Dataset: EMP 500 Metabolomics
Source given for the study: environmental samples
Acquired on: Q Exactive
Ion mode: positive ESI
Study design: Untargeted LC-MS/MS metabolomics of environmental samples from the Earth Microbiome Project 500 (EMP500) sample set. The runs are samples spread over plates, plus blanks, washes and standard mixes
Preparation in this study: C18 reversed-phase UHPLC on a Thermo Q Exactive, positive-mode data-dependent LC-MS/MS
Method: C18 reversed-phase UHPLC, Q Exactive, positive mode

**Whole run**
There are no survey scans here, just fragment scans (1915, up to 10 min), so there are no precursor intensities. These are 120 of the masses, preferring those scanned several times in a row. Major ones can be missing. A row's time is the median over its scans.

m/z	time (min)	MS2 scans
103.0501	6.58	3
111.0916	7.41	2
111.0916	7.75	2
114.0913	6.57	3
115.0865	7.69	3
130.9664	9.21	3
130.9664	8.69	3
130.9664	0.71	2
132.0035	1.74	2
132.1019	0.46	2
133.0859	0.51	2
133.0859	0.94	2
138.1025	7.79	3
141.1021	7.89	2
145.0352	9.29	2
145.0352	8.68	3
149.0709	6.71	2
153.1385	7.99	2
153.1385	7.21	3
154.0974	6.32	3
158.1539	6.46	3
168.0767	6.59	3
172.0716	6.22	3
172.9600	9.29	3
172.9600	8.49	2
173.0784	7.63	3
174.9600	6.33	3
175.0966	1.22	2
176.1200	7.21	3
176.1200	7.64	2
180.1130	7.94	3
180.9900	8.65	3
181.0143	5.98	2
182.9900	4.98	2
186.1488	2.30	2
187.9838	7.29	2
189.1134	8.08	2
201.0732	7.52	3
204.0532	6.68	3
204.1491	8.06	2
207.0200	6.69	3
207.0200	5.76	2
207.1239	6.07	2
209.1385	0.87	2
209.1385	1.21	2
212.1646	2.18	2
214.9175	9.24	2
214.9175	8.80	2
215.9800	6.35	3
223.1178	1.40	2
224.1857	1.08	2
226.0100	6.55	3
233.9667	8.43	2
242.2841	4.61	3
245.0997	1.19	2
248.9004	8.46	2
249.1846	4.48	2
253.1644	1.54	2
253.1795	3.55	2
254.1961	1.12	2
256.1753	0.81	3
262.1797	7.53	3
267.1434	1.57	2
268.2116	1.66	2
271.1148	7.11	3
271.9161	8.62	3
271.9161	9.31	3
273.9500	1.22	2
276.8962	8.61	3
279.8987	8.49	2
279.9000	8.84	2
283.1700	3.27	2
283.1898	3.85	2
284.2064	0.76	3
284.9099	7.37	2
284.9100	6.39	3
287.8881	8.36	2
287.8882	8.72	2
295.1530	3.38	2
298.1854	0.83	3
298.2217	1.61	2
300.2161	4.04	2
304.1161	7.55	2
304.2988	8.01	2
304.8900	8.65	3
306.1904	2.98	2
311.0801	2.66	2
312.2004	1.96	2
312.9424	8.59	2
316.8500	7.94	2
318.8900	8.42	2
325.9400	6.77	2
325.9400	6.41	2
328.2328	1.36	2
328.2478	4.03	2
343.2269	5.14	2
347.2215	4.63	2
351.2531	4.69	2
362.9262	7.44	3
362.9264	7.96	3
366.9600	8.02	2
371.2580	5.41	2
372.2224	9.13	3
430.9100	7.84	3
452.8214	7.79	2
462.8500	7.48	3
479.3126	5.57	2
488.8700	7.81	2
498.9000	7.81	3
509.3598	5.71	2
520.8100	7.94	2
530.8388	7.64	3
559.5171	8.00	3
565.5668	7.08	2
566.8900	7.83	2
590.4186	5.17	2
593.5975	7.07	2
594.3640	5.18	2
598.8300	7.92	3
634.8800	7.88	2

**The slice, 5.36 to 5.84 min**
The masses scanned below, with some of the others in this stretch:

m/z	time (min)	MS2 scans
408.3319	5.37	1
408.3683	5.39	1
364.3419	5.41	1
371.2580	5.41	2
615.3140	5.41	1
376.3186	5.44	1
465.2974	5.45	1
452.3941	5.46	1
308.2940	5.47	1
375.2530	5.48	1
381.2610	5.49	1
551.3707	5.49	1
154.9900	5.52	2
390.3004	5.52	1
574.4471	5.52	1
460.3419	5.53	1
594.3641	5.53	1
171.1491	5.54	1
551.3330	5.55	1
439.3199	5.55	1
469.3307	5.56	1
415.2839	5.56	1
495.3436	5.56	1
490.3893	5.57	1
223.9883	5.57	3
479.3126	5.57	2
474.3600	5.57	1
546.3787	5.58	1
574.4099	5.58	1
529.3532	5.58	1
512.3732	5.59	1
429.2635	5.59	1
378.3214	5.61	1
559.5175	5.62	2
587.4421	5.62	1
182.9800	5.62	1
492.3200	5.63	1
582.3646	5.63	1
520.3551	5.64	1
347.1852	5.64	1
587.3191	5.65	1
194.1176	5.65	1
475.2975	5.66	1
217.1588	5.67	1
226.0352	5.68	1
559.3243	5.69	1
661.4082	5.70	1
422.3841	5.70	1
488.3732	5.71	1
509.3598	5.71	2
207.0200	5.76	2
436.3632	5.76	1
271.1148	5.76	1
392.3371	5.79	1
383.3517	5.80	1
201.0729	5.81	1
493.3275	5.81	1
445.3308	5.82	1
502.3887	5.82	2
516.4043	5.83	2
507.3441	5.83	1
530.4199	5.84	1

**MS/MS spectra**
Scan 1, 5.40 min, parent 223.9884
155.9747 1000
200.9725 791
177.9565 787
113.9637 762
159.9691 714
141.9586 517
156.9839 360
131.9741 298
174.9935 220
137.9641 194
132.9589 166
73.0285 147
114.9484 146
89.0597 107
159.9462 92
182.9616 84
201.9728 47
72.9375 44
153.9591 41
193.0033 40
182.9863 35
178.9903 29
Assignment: Reads as inorganic or metal-containing ion.

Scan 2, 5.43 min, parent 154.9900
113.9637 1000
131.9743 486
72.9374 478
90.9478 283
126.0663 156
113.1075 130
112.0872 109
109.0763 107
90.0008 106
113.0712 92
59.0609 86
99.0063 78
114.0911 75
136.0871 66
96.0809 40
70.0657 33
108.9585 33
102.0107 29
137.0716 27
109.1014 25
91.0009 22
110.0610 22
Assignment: Reads as iron adduct ion (FeC4H7N2O+).

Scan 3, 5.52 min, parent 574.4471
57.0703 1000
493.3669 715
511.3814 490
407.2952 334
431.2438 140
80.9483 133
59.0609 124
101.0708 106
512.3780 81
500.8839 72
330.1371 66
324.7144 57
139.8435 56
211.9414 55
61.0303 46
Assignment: Low-mass fragments fit 101.0708 C4H9N2O+, 59.0609 C2H7N2+, 57.0703 C4H9+. No formula scored well. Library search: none.

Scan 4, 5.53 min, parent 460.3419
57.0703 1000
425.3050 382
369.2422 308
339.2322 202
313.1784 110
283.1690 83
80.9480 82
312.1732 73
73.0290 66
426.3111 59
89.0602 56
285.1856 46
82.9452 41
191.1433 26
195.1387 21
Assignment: Ion C28H46NO4+, likely [M+NH4]+ of C28H42O4; structure open.
Assigned peaks:
- 425.3050: C28H41O3+ (loss of H2O + NH3)
- 285.1856: C19H25O2+
- 73.0290: C3H5O2+
- 57.0703: C4H9+

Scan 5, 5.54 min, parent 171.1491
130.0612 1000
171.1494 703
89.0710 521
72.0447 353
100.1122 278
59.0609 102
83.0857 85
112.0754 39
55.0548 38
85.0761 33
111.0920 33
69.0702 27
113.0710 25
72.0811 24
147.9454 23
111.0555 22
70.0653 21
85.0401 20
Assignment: Ion C9H19N2O+, likely [M+H]+ of C9H18N2O; structure open.
Possible structures for C9H18N2O [M+H]+ (probability):
- 3-amino-N-cyclohexylpropanamide, NCCC(=O)NC1CCCCC1 0.21
- 3-amino-N-(1-methylcyclopentyl)propanamide, CC1(NC(=O)CCN)CCCC1 0.05
- 2-amino-N-cyclohexylpropanamide, CC(N)C(=O)NC1CCCCC1 0.03
- 3-Cyclohexyl-1,1-dimethylurea, CN(C)C(=O)NC1CCCCC1 0.03
- other 0.68
Assigned peaks:
- 171.1494: precursor
- 100.1122: C6H14N+ (loss of C3H5NO)
- 89.0710: C3H9N2O+ (loss of C6H10)
- 83.0857: C6H11+ (loss of C3H8N2O)
- 72.0447: C3H6NO+ (loss of C6H13N)
- 59.0609: C2H7N2+

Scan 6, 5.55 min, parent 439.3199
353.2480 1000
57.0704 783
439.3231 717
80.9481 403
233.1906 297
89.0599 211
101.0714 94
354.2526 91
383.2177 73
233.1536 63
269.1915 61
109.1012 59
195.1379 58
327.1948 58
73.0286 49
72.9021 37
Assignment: Ion C29H43O3+, likely [M+H]+ of C29H42O3; structure open.
Assigned peaks:
- 439.3231: precursor
- 353.2480: C24H33O2+ (loss of C5H10O)
- 327.1948: C21H27O3+
- 233.1906: C16H25O+
- 233.1536: C15H21O2+
- 195.1379: C12H19O2+
- 109.1012: C8H13+
- 73.0286: C3H5O2+
- 57.0704: C4H9+

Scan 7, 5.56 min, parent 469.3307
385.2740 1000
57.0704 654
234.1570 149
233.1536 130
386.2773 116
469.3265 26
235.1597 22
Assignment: Ion C30H45O4+, likely [M+H]+ of C30H44O4; structure open.
Assigned peaks:
- 469.3265: precursor
- 385.2740: C25H37O3+ (loss of C5H8O)
- 233.1536: C15H21O2+
- 57.0704: C4H9+

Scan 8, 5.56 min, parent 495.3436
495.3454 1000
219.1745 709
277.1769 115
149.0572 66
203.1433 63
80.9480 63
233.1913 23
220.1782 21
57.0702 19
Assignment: Tentative composition C30H48NaO4+. This ion alone may not settle the call.
Assigned peaks:
- 495.3454: precursor
- 277.1769: C15H26NaO3+
- 219.1745: C15H23O+
- 203.1433: C14H19O+
- 149.0572: C7H10NaO2+

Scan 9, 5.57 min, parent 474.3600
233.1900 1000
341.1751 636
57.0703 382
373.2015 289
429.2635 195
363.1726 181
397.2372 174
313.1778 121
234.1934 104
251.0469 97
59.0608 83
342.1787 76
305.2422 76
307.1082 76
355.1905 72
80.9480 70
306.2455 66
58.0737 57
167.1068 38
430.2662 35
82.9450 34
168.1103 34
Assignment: Low-mass fragments fit 59.0608 C2H7N2+, 57.0703 C4H9+. No formula scored well. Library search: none.

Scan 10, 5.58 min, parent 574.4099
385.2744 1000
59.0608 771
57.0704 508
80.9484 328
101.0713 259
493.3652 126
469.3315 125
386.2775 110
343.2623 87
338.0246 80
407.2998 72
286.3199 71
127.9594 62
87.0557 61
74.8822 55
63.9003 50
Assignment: Low-mass fragments fit 101.0713 C4H9N2O+, 87.0557 C3H7N2O+, 59.0608 C2H7N2+, 57.0704 C4H9+. No formula scored well. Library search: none.

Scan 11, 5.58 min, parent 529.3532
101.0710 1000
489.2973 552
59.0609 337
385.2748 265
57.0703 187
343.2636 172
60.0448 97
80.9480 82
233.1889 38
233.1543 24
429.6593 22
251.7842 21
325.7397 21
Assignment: Ion formula C32H49O6+; adduct and structure open. This ion alone may not settle the call. Some main peaks are unassigned, so the spectrum may be mixed.

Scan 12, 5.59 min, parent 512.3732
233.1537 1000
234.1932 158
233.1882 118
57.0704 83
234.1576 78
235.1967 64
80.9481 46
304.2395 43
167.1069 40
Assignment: Tentative composition C32H50NO4+. This ion alone may not settle the call.
Assigned peaks:
- 233.1537: C15H21O2+
- 167.1069: C10H15O2+
- 57.0704: C4H9+

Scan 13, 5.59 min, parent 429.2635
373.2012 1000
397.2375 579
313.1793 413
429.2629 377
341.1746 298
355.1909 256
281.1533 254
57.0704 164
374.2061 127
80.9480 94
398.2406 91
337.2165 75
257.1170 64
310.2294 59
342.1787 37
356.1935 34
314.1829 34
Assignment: Ion C26H37O5+, likely [M+H]+ of C26H36O5; structure open.
Assigned peaks:
- 429.2629: precursor
- 397.2375: C25H33O4+ (loss of CH4O)
- 373.2012: C22H29O5+ (loss of C4H8)
- 355.1909: C22H27O4+ (loss of C4H10O)
- 341.1746: C21H25O4+ (loss of C5H12O)
- 337.2165: C23H29O2+ (loss of C3H8O3)
- 313.1793: C20H25O3+
- 281.1533: C19H21O2+
- 257.1170: C16H17O3+
- 57.0704: C4H9+

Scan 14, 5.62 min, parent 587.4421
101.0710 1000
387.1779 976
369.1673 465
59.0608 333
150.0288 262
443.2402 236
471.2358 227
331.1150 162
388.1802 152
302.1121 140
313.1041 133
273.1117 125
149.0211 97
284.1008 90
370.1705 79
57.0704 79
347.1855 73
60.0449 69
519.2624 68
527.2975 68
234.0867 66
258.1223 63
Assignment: Tentative composition C35H59N2O5+. Some main peaks are unassigned, so the spectrum may be mixed.

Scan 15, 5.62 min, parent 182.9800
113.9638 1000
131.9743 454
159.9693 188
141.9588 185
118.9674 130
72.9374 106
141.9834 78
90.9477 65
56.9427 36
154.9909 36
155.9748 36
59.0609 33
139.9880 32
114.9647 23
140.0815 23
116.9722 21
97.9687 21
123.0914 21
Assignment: Reads as inorganic or metal-containing ion.

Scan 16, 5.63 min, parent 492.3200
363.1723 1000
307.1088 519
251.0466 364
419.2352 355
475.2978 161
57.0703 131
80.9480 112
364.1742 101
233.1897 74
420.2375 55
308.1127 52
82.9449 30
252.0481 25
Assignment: Tentatively bis(2,4-ditert-butylphenyl) hydrogen phosphate, CC(C)(C)c1ccc(OP(=O)(O)Oc2ccc(C(C)(C)C)cc2C(C)(C)C)c(C(C)(C)C)c1 (C28H43O4P, [M+NH4]+).
Possible structures for C28H43O4P [M+NH4]+ (probability):
- bis(2,4-ditert-butylphenyl) hydrogen phosphate, CC(C)(C)c1ccc(OP(=O)(O)Oc2ccc(C(C)(C)C)cc2C(C)(C)C)c(C(C)(C)C)c1 0.64
- bis(2,6-ditert-butylphenyl) hydrogen phosphate, CC(C)(C)c1cccc(C(C)(C)C)c1OP(=O)(O)Oc1c(C(C)(C)C)cccc1C(C)(C)C 0.04
- bis(3,5-ditert-butylphenyl) hydrogen phosphate, CC(C)(C)c1cc(OP(=O)(O)Oc2cc(C(C)(C)C)cc(C(C)(C)C)c2)cc(C(C)(C)C)c1 0.03
- other 0.29
Assigned peaks:
- 475.2978: C28H44O4P+ (loss of NH3)
- 419.2352: C24H36O4P+ (loss of C4H11N)
- 363.1723: C20H28O4P+
- 307.1088: C16H20O4P+
- 251.0466: C12H12O4P+
- 233.1897: C16H25O+
- 57.0703: C4H9+

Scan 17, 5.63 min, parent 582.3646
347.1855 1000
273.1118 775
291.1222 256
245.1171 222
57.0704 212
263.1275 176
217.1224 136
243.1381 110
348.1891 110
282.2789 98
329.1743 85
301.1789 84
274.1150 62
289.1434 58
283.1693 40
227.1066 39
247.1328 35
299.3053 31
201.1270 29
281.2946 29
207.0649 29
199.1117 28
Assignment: Ion C31H52NO9+, likely [M+NH4]+ of C31H48O9; structure open. This ion alone may not settle the call.
Assigned peaks:
- 347.1855: C20H27O5+
- 301.1789: C19H25O3+
- 291.1222: C16H19O5+
- 289.1434: C17H21O4+
- 283.1693: C19H23O2+
- 282.2789: C18H36NO+
- 273.1118: C16H17O4+
- 263.1275: C15H19O4+
- 245.1171: C15H17O3+
- 243.1381: C16H19O2+
- 217.1224: C14H17O2+
- 57.0704: C4H9+

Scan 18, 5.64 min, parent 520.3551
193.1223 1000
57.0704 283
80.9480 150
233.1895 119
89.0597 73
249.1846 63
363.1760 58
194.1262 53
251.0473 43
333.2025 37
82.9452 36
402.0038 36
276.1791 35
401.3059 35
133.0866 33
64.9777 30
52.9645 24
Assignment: Tentative composition C30H51NO4P+. This scan alone may not settle the call.

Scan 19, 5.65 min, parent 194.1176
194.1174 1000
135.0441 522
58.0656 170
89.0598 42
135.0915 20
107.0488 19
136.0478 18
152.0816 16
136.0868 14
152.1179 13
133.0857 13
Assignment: Ion C11H16NO2+, likely [M]+ of C11H16NO2; structure open.
Possible structures for C11H16NO2 [M]+ (probability):
- (4-carboxyphenyl)methyl-trimethylazanium, C[N+](C)(C)Cc1ccc(C(=O)O)cc1 0.57
- (3-carboxyphenyl)methyl-trimethylazanium, C[N+](C)(C)Cc1cccc(C(=O)O)c1 0.06
- other 0.37
Assigned peaks:
- 194.1174: precursor
- 135.0441: C8H7O2+ (loss of C3H9N)
- 58.0656: C3H8N+

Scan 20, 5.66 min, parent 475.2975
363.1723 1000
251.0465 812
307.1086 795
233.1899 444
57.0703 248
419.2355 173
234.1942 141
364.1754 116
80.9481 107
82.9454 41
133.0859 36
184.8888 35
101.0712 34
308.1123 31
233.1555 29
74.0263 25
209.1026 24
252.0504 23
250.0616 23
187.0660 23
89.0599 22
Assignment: Tentatively bis(2,4-ditert-butylphenyl) hydrogen phosphate, CC(C)(C)c1ccc(OP(=O)(O)Oc2ccc(C(C)(C)C)cc2C(C)(C)C)c(C(C)(C)C)c1 (C28H43O4P, [M+H]+).
Possible structures for C28H43O4P [M+H]+ (probability):
- bis(2,4-ditert-butylphenyl) hydrogen phosphate, CC(C)(C)c1ccc(OP(=O)(O)Oc2ccc(C(C)(C)C)cc2C(C)(C)C)c(C(C)(C)C)c1 0.69
- other 0.31
Assigned peaks:
- 419.2355: C24H36O4P+ (loss of C4H8)
- 363.1723: C20H28O4P+
- 307.1086: C16H20O4P+
- 251.0465: C12H12O4P+
- 233.1899: C16H25O+
- 57.0703: C4H9+

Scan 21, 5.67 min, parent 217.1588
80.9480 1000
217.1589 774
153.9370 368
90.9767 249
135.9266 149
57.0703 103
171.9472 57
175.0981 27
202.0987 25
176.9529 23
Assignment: Ion formula C15H21O+; adduct and structure open. This scan alone may not settle the call.

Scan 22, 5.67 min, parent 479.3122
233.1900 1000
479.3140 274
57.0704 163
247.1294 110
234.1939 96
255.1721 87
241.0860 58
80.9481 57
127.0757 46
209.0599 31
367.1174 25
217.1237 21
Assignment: Tentative composition C29H44NaO4+. This scan alone may not settle the call.
Assigned peaks:
- 479.3140: precursor
- 255.1721: C16H24NaO+
- 247.1294: C13H20NaO3+
- 241.0860: C15H13O3+
- 233.1900: C16H25O+
- 127.0757: C7H11O2+
- 57.0704: C4H9+

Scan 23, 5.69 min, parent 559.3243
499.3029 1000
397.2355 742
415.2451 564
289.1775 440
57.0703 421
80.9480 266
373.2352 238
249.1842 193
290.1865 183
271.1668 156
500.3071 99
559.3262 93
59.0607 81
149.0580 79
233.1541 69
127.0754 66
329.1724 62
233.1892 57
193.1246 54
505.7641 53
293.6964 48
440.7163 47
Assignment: Ion C30H48NaO8+, likely [M+Na]+ of C30H48O8; structure open.
Assigned peaks:
- 559.3262: precursor
- 499.3029: C28H44NaO6+ (loss of C2H4O2)
- 415.2451: C23H36NaO5+
- 397.2355: C23H34NaO4+
- 373.2352: C21H34NaO4+
- 329.1724: C18H26NaO4+
- 289.1775: C16H26NaO3+
- 271.1668: C16H24NaO2+
- 249.1842: C16H25O2+
- 233.1892: C16H25O+
- 233.1541: C15H21O2+
- 149.0580: C7H10NaO2+
- 127.0754: C7H11O2+
- 57.0703: C4H9+

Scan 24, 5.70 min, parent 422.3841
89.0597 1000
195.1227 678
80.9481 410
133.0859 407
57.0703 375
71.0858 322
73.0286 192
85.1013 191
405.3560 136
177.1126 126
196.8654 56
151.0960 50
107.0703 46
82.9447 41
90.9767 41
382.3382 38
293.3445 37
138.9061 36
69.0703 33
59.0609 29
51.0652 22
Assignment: Tentatively 2-[2-[2-(2-pentadecoxyethoxy)ethoxy]ethoxy]ethanol, CCCCCCCCCCCCCCCOCCOCCOCCOCCO or a related isomer (C23H48O5, [M+NH4]+).
Assigned peaks:
- 405.3560: C23H49O5+ (loss of NH3)
- 195.1227: C8H19O5+
- 151.0960: C6H15O4+
- 107.0703: C4H11O3+
- 85.1013: C6H13+
- 73.0286: C3H5O2+
- 71.0858: C5H11+
- 57.0703: C4H9+

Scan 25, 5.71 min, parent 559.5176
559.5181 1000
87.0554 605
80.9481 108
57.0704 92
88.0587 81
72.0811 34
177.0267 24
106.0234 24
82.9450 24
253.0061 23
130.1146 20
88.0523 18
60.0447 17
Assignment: Tentatively N-[2-(hexadecanoylamino)ethyl]hexadecanamide, CCCCCCCCCCCCCCCC(=O)NCCNC(=O)CCCCCCCCCCCCCCC or a related isomer (C34H68N2O2, [M+Na]+). This ion alone may not settle the call.
Assigned peaks:
- 559.5181: precursor
- 87.0554: C3H7N2O+
- 72.0811: C4H10N+
- 57.0704: C4H9+

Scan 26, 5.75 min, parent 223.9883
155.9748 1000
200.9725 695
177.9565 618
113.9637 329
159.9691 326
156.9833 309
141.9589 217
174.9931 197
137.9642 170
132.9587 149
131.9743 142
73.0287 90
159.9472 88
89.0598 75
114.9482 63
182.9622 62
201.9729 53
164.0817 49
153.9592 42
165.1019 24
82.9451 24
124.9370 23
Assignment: Reads as inorganic or metal-containing ion.

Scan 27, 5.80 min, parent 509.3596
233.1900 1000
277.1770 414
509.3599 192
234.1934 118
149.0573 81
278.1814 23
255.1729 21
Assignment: Tentative composition C31H50NaO4+.
Assigned peaks:
- 509.3599: precursor
- 277.1770: C15H26NaO3+
- 233.1900: C16H25O+
- 149.0573: C7H10NaO2+

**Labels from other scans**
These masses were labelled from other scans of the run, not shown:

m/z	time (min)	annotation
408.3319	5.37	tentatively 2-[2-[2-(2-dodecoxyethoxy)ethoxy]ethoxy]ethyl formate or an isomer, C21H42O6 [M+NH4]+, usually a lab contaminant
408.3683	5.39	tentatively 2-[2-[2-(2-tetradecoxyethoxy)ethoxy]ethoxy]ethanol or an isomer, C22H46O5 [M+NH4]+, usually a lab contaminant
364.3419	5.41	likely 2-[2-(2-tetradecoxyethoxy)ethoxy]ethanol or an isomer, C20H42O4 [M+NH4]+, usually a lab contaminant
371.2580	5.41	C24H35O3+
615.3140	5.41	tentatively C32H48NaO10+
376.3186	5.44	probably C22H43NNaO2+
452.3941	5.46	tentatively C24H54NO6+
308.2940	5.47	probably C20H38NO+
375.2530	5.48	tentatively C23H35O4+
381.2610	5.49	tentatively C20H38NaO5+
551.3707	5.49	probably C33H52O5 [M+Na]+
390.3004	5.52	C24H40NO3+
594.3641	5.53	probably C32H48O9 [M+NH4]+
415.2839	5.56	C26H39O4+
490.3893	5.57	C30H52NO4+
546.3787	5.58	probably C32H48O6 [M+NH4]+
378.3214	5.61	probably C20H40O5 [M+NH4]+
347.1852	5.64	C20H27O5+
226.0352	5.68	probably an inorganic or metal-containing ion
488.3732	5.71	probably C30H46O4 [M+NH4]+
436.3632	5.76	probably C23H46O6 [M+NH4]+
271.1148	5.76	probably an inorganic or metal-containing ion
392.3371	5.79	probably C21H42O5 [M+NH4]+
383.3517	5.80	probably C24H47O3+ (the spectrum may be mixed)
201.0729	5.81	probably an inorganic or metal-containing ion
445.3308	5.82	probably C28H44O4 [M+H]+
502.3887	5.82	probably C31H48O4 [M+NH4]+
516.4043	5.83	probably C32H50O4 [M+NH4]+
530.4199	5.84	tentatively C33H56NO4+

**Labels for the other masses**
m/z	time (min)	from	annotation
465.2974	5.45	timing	probably [M+Na]+ of the molecule that gives 460.3419 (C28H42O4)
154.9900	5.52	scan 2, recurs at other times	probably an iron adduct ion (perhaps background, or a peak's tail)
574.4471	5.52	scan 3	unknown
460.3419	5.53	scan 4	probably C28H42O4 [M+NH4]+
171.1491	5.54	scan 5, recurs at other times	probably C9H18N2O [M+H]+ (perhaps background, or a peak's tail)
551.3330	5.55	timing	probably [M+Na]+ of the molecule that gives 546.3787 (C32H48O6)
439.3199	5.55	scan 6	probably C29H42O3 [M+H]+
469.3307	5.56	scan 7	probably C30H44O4 [M+H]+
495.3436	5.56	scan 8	tentatively C30H48NaO4+
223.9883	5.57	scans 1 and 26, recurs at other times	probably an inorganic or metal-containing ion (perhaps background, or a peak's tail)
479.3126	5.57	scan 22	tentatively C29H44NaO4+
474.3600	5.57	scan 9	unknown
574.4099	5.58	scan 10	unknown
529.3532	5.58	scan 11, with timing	probably [M+H]+ of the molecule that gives 546.3787 (C32H48O6)
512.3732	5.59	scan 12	tentatively C32H50NO4+
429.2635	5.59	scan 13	probably C26H36O5 [M+H]+
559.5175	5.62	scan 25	tentatively N-[2-(hexadecanoylamino)ethyl]hexadecanamide or an isomer, C34H68N2O2 [M+Na]+, usually a lab contaminant
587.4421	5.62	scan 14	tentatively C35H59N2O5+ (the spectrum may be mixed)
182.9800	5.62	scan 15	probably an inorganic or metal-containing ion
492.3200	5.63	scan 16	tentatively bis(2,4-ditert-butylphenyl) hydrogen phosphate, C28H43O4P [M+NH4]+, usually a lab contaminant
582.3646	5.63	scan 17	probably C31H48O9 [M+NH4]+
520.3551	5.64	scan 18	tentatively C30H51NO4P+
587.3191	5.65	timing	probably [M+Na]+ of the molecule that gives 582.3646 (C31H48O9)
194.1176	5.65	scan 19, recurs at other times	probably C11H16NO2 [M]+ (perhaps background, or a peak's tail)
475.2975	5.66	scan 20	tentatively bis(2,4-ditert-butylphenyl) hydrogen phosphate, C28H43O4P [M+H]+, usually a lab contaminant
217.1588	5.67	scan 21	probably C15H21O+
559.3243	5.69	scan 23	probably C30H48O8 [M+Na]+
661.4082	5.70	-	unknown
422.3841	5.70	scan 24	tentatively 2-[2-[2-(2-pentadecoxyethoxy)ethoxy]ethoxy]ethanol or an isomer, C23H48O5 [M+NH4]+, usually a lab contaminant
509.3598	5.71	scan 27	tentatively C31H50NaO4+
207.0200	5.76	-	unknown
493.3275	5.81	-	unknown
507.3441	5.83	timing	probably [M+Na]+ of the molecule that gives 502.3887 (C31H48O4)

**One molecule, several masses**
- At 5.53 min, 2 masses probably come from one molecule, C28H42O4: 460.3419 [M+NH4]+ and 465.2974 [M+Na]+.
- At 5.58 min, 3 masses probably come from one molecule, C32H48O6: 546.3787 [M+NH4]+, 529.3532 [M+H]+ and 551.3330 [M+Na]+.
- At 5.63 min, 2 masses probably come from one molecule, C31H48O9: 582.3646 [M+NH4]+ and 587.3191 [M+Na]+.
- At 5.82 min, 2 masses probably come from one molecule, C31H48O4: 502.3887 [M+NH4]+ and 507.3441 [M+Na]+.